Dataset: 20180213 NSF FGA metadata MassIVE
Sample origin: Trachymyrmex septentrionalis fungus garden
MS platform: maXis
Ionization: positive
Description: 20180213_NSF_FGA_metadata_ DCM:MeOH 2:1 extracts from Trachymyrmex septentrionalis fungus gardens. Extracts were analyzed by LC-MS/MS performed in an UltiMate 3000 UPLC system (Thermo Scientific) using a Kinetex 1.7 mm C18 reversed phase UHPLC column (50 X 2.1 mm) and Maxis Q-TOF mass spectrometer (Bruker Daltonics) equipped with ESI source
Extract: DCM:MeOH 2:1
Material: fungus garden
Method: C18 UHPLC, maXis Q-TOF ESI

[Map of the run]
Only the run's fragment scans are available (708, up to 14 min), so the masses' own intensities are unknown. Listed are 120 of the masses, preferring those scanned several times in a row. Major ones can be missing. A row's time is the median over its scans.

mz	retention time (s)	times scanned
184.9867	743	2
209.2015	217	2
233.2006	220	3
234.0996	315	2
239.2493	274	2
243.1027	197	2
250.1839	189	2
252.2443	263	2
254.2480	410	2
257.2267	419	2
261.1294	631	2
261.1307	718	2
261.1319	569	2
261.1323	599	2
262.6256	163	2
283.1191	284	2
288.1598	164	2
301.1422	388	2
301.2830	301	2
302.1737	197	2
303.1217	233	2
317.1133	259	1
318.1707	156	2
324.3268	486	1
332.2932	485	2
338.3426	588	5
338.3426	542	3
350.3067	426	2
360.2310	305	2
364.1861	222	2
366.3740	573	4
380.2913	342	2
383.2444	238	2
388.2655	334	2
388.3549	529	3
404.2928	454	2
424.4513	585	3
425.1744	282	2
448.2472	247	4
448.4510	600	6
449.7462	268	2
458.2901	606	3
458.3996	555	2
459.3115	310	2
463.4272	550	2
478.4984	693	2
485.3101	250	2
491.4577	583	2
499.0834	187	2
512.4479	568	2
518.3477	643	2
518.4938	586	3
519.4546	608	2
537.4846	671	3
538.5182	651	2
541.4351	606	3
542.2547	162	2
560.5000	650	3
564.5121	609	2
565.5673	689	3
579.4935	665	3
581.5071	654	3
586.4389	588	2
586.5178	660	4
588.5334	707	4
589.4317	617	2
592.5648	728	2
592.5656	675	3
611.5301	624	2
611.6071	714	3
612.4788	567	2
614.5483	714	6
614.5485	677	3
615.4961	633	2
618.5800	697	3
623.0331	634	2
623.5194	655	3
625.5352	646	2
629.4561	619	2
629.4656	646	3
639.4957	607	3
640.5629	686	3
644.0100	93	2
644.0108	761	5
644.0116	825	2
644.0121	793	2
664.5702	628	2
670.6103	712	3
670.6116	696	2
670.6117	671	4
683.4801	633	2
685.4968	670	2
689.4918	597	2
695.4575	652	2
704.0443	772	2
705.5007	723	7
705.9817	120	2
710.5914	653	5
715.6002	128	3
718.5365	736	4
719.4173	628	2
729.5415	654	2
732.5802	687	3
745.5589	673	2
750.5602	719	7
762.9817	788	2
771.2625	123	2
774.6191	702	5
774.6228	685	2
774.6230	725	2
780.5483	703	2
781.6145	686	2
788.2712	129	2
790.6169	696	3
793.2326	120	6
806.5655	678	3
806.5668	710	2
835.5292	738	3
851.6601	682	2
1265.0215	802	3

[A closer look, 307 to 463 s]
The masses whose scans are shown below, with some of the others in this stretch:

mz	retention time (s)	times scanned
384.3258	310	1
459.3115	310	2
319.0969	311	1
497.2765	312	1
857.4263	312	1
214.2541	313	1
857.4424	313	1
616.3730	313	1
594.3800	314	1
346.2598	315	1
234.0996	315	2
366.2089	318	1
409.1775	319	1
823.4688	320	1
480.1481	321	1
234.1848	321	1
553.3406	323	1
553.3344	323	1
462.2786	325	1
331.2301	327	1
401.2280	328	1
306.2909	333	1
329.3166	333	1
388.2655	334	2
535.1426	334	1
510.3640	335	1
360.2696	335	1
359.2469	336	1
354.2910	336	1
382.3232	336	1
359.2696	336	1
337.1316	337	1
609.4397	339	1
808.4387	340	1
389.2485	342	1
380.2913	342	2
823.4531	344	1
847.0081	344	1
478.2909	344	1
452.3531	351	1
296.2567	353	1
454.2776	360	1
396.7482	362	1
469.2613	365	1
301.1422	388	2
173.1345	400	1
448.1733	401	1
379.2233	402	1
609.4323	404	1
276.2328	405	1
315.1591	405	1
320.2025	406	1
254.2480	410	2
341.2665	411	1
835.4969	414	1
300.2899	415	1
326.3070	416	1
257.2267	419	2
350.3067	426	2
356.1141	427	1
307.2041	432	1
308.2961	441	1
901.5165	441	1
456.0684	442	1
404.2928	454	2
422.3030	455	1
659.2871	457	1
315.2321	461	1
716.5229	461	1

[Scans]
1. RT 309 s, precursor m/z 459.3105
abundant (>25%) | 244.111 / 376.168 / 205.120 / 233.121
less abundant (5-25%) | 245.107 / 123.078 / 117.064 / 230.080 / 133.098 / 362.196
Unknown.

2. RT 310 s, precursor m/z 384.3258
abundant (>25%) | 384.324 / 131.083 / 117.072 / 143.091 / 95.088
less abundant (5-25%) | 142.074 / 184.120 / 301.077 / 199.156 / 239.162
No annotation.

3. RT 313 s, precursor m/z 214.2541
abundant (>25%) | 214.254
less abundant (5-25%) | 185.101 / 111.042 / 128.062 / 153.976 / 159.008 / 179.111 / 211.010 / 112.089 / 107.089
Best ion formula, uncertain: C14H32N+. A better scan would help confirm this.

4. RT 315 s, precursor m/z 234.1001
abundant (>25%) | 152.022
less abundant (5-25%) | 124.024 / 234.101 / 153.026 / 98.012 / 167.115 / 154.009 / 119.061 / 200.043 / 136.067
Tentatively lomustine, O=NN(CCCl)C(=O)NC1CCCCC1 (C9H16ClN3O2, [M+H]+). Estimated probability 0.62.
Fragment ions: 234.101: C9H17ClN3O2+ precursor | 152.022: C3H7ClN3O2+ loss of C6H10
Ranked candidates for C9H16ClN3O2 [M+H]+: lomustine, O=NN(CCCl)C(=O)NC1CCCCC1 0.62 | none of these 0.38

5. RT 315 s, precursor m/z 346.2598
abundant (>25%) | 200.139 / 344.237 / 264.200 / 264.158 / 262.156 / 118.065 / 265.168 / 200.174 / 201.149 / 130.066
Fragments with one fitting formula: 118.065 C8H8N+.

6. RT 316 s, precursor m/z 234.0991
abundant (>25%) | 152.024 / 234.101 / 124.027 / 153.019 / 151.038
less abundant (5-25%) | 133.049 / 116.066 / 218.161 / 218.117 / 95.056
Best ion formula, uncertain: C9H17ClN3O2+. A better scan would help confirm this.

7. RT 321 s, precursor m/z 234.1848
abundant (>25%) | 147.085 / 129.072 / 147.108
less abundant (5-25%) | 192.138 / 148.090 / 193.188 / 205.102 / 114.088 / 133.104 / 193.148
C15H24NO+; most likely C15H23NO as [M+H]+. No structure assigned. Some main peaks are unassigned, so the spectrum may be mixed.

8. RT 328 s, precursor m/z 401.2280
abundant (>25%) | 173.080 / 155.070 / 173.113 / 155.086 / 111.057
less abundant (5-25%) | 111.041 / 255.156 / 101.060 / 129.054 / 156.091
Fragments with one fitting formula: 155.086 C12H11+.

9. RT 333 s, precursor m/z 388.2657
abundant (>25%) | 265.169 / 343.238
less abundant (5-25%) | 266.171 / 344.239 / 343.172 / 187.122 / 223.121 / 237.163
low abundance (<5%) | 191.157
Best ion formula, uncertain: C27H34NO+. A better scan would help confirm this. Some main peaks are unassigned, so the spectrum may be mixed.

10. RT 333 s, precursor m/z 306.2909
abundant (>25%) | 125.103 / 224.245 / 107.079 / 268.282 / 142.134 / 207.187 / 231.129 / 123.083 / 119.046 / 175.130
Best ion formula, uncertain: C19H36N3+. A better scan would help confirm this.

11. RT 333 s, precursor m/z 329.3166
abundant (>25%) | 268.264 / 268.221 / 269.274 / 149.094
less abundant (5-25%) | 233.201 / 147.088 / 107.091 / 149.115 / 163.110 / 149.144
The ion is C19H41N2O2+. A better scan would help confirm this. Some main peaks are unassigned, so the spectrum may be mixed.

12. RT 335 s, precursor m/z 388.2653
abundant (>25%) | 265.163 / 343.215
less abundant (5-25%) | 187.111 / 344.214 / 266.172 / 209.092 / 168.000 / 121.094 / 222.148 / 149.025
Best ion formula, uncertain: C27H34NO+. A better scan would help confirm this. Some main peaks are unassigned, so the spectrum may be mixed.

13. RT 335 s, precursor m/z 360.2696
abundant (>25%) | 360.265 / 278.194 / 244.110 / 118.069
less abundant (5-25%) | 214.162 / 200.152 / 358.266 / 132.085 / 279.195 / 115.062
Best ion formula, uncertain: C26H34N+. A better scan would help confirm this.

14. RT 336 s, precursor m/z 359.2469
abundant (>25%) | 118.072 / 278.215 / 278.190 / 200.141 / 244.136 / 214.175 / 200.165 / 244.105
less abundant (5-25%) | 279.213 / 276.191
Not annotated.

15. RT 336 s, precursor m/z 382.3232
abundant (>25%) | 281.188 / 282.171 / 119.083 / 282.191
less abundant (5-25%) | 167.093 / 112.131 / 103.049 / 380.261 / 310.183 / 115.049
Fragments with one fitting formula: 115.049 C4H7N2O2+, 103.049 C3H7N2O2+.

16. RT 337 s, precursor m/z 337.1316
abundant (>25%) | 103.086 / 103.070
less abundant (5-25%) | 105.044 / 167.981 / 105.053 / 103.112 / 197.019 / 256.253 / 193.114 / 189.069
Fragments with one fitting formula: 105.053 C4H9O3+, 103.112 C6H15O+, 103.086 C4H11N2O+.

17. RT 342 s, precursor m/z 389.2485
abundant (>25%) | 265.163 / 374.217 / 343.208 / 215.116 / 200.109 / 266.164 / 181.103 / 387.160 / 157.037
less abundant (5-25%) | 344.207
Losses from the precursor: C2H6O to 343.208.

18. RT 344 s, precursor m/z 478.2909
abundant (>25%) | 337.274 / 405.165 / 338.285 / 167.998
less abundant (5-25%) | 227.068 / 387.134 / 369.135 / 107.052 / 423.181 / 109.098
Best ion formula, uncertain: C23H45NO7P+.

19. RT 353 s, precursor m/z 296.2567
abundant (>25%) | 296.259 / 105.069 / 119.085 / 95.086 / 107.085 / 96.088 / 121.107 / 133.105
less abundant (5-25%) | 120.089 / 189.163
Ranked ion formulas (unconfirmed): C18H34NO2+, score 0.18. Fragments with one fitting formula: 107.085 C8H11+, 95.086 C7H11+.

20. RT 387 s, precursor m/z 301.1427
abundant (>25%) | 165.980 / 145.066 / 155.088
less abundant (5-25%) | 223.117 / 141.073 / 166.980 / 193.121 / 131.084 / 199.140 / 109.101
Best ion formula, uncertain: C18H21O4+. Some main peaks are unassigned, so the spectrum may be mixed.

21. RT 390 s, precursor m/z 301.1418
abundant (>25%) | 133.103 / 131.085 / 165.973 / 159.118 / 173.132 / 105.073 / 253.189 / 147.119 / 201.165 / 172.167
Best ion formula, uncertain: C16H22NaO4+. This ion alone may not settle the call. Some main peaks are unassigned, so the spectrum may be mixed.

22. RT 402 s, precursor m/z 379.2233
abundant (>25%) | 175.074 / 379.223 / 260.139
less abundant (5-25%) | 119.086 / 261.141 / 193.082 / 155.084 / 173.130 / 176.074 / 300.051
Best ion formula, uncertain: C23H32NaO3+. This ion alone may not settle the call. Estimated probability 0.77.
Fragment ions: 379.223: C23H32NaO3+ precursor | 193.082: C9H14NaO3+ | 175.074: C11H11O2+ | 119.086: C9H11+

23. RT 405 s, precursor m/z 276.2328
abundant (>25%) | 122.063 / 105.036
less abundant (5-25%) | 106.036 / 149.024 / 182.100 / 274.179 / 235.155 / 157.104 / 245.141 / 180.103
The ion is C18H30NO+. A better scan would help confirm this. Some main peaks are unassigned, so the spectrum may be mixed.

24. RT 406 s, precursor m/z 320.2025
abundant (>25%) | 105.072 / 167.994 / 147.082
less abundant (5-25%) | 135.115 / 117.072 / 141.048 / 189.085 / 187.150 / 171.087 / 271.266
The ion is C22H26NO+. A better scan would help confirm this. Some main peaks are unassigned, so the spectrum may be mixed.

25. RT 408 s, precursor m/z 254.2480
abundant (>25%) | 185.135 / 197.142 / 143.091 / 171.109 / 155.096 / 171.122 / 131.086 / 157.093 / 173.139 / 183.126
Not annotated.

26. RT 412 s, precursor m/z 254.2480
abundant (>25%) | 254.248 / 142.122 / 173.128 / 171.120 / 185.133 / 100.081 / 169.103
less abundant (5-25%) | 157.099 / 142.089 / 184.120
Best ion formula, uncertain: C16H32NO+. Some main peaks are unassigned, so the spectrum may be mixed.

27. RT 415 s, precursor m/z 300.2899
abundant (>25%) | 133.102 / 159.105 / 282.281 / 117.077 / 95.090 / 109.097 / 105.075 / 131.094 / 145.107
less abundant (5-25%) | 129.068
The ion is C18H38NO2+. Some main peaks are unassigned, so the spectrum may be mixed.

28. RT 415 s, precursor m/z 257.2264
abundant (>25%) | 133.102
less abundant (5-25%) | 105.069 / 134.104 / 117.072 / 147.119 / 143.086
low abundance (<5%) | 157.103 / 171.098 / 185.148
Best ion formula, uncertain: C19H29+. Possibly formed in the source. Estimated probability 0.57.
Fragment ions: 143.086: C11H11+ | 133.102: C10H13+ | 105.069: C8H9+

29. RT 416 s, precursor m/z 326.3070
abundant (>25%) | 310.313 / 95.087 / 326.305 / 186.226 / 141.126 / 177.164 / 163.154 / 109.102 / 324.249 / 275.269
Best ion formula, uncertain: C20H40NO2+. A better scan would help confirm this.

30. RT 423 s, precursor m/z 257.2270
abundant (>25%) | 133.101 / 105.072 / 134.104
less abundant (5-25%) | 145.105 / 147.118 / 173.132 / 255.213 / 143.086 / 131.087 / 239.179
Best ion formula, uncertain: C19H29+.

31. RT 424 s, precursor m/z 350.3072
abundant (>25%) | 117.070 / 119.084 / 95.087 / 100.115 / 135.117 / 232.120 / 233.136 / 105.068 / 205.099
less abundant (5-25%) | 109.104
Fragments with one fitting formula: 135.117 C10H15+, 117.070 C9H9+.

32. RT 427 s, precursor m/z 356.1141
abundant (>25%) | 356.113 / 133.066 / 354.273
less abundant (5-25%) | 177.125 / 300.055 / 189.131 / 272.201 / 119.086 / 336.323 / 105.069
Fragments with one fitting formula: 119.086 C9H11+.

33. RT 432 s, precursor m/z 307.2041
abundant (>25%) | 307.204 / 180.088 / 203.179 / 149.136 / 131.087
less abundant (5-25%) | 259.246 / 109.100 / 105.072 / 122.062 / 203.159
Best ion formula, uncertain: C20H28NaO+. This ion alone may not settle the call. Some main peaks are unassigned, so the spectrum may be mixed.

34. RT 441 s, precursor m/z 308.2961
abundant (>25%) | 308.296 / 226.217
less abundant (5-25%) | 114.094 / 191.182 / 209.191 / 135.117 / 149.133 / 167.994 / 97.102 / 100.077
Fragments with one fitting formula: 149.133 C11H17+, 135.117 C10H15+, 97.102 C7H13+.

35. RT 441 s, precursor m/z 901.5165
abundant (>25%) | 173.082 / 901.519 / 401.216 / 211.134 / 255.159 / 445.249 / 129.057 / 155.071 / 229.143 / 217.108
Not annotated.

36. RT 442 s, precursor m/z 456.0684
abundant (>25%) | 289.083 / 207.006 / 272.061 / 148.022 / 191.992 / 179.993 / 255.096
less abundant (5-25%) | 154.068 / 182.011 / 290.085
Unassigned.

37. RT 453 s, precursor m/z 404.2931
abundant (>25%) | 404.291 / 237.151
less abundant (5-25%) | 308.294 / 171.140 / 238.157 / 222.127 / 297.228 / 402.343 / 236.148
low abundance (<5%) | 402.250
Best ion formula, uncertain: C26H39NNaO+. This ion alone may not settle the call.

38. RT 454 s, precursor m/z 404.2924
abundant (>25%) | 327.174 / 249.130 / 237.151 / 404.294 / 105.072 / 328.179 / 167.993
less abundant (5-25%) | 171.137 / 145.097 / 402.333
Best ion formula, uncertain: C26H39NNaO+. This ion alone may not settle the call. Some main peaks are unassigned, so the spectrum may be mixed.

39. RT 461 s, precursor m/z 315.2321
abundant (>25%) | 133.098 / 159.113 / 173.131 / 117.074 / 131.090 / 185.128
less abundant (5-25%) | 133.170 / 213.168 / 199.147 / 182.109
Best ion formula, uncertain: C21H31O2+. Some main peaks are unassigned, so the spectrum may be mixed.

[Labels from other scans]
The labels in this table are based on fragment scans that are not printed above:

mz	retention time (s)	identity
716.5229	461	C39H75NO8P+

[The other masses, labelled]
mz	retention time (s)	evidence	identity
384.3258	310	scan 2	no label
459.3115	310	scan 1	no label
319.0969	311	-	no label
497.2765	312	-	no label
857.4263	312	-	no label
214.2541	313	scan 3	tentatively C14H32N+
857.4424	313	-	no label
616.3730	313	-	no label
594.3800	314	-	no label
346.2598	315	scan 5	no label
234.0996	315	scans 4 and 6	tentatively lomustine, C9H16ClN3O2 [M+H]+
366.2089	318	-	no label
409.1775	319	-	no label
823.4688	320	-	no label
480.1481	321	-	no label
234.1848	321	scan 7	probably C15H23NO [M+H]+ (the spectrum may be mixed)
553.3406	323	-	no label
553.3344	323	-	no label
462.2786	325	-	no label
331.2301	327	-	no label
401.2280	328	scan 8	no label
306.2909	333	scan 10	tentatively C19H36N3+
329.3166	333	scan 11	probably C19H41N2O2+ (the spectrum may be mixed)
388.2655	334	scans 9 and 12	tentatively C27H34NO+ (the spectrum may be mixed)
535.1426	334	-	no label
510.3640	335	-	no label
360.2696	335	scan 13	tentatively C26H34N+
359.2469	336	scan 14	no label
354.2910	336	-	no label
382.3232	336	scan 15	no label
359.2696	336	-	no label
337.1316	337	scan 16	no label
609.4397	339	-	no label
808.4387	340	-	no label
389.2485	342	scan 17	no label
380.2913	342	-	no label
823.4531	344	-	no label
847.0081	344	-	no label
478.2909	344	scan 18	tentatively C23H45NO7P+
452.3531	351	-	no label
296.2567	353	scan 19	no label
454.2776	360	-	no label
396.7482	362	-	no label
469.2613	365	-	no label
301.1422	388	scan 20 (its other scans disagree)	tentatively C18H21O4+ (the spectrum may be mixed)
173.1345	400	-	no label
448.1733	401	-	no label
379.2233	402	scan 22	tentatively C23H32NaO3+
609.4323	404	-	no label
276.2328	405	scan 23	probably C18H30NO+ (the spectrum may be mixed)
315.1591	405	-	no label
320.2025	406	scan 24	probably C22H26NO+ (the spectrum may be mixed)
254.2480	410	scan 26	tentatively C16H32NO+ (the spectrum may be mixed)
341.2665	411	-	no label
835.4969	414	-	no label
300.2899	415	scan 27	probably C18H38NO2+ (the spectrum may be mixed)
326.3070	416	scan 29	tentatively C20H40NO2+
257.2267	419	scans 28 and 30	tentatively C19H29+
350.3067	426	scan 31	no label
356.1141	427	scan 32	no label
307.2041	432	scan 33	tentatively C20H28NaO+ (the spectrum may be mixed)
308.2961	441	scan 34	no label
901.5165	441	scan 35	no label
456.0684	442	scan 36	no label
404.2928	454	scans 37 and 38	tentatively C26H39NNaO+
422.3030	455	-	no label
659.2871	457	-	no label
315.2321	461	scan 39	tentatively C21H31O2+ (the spectrum may be mixed)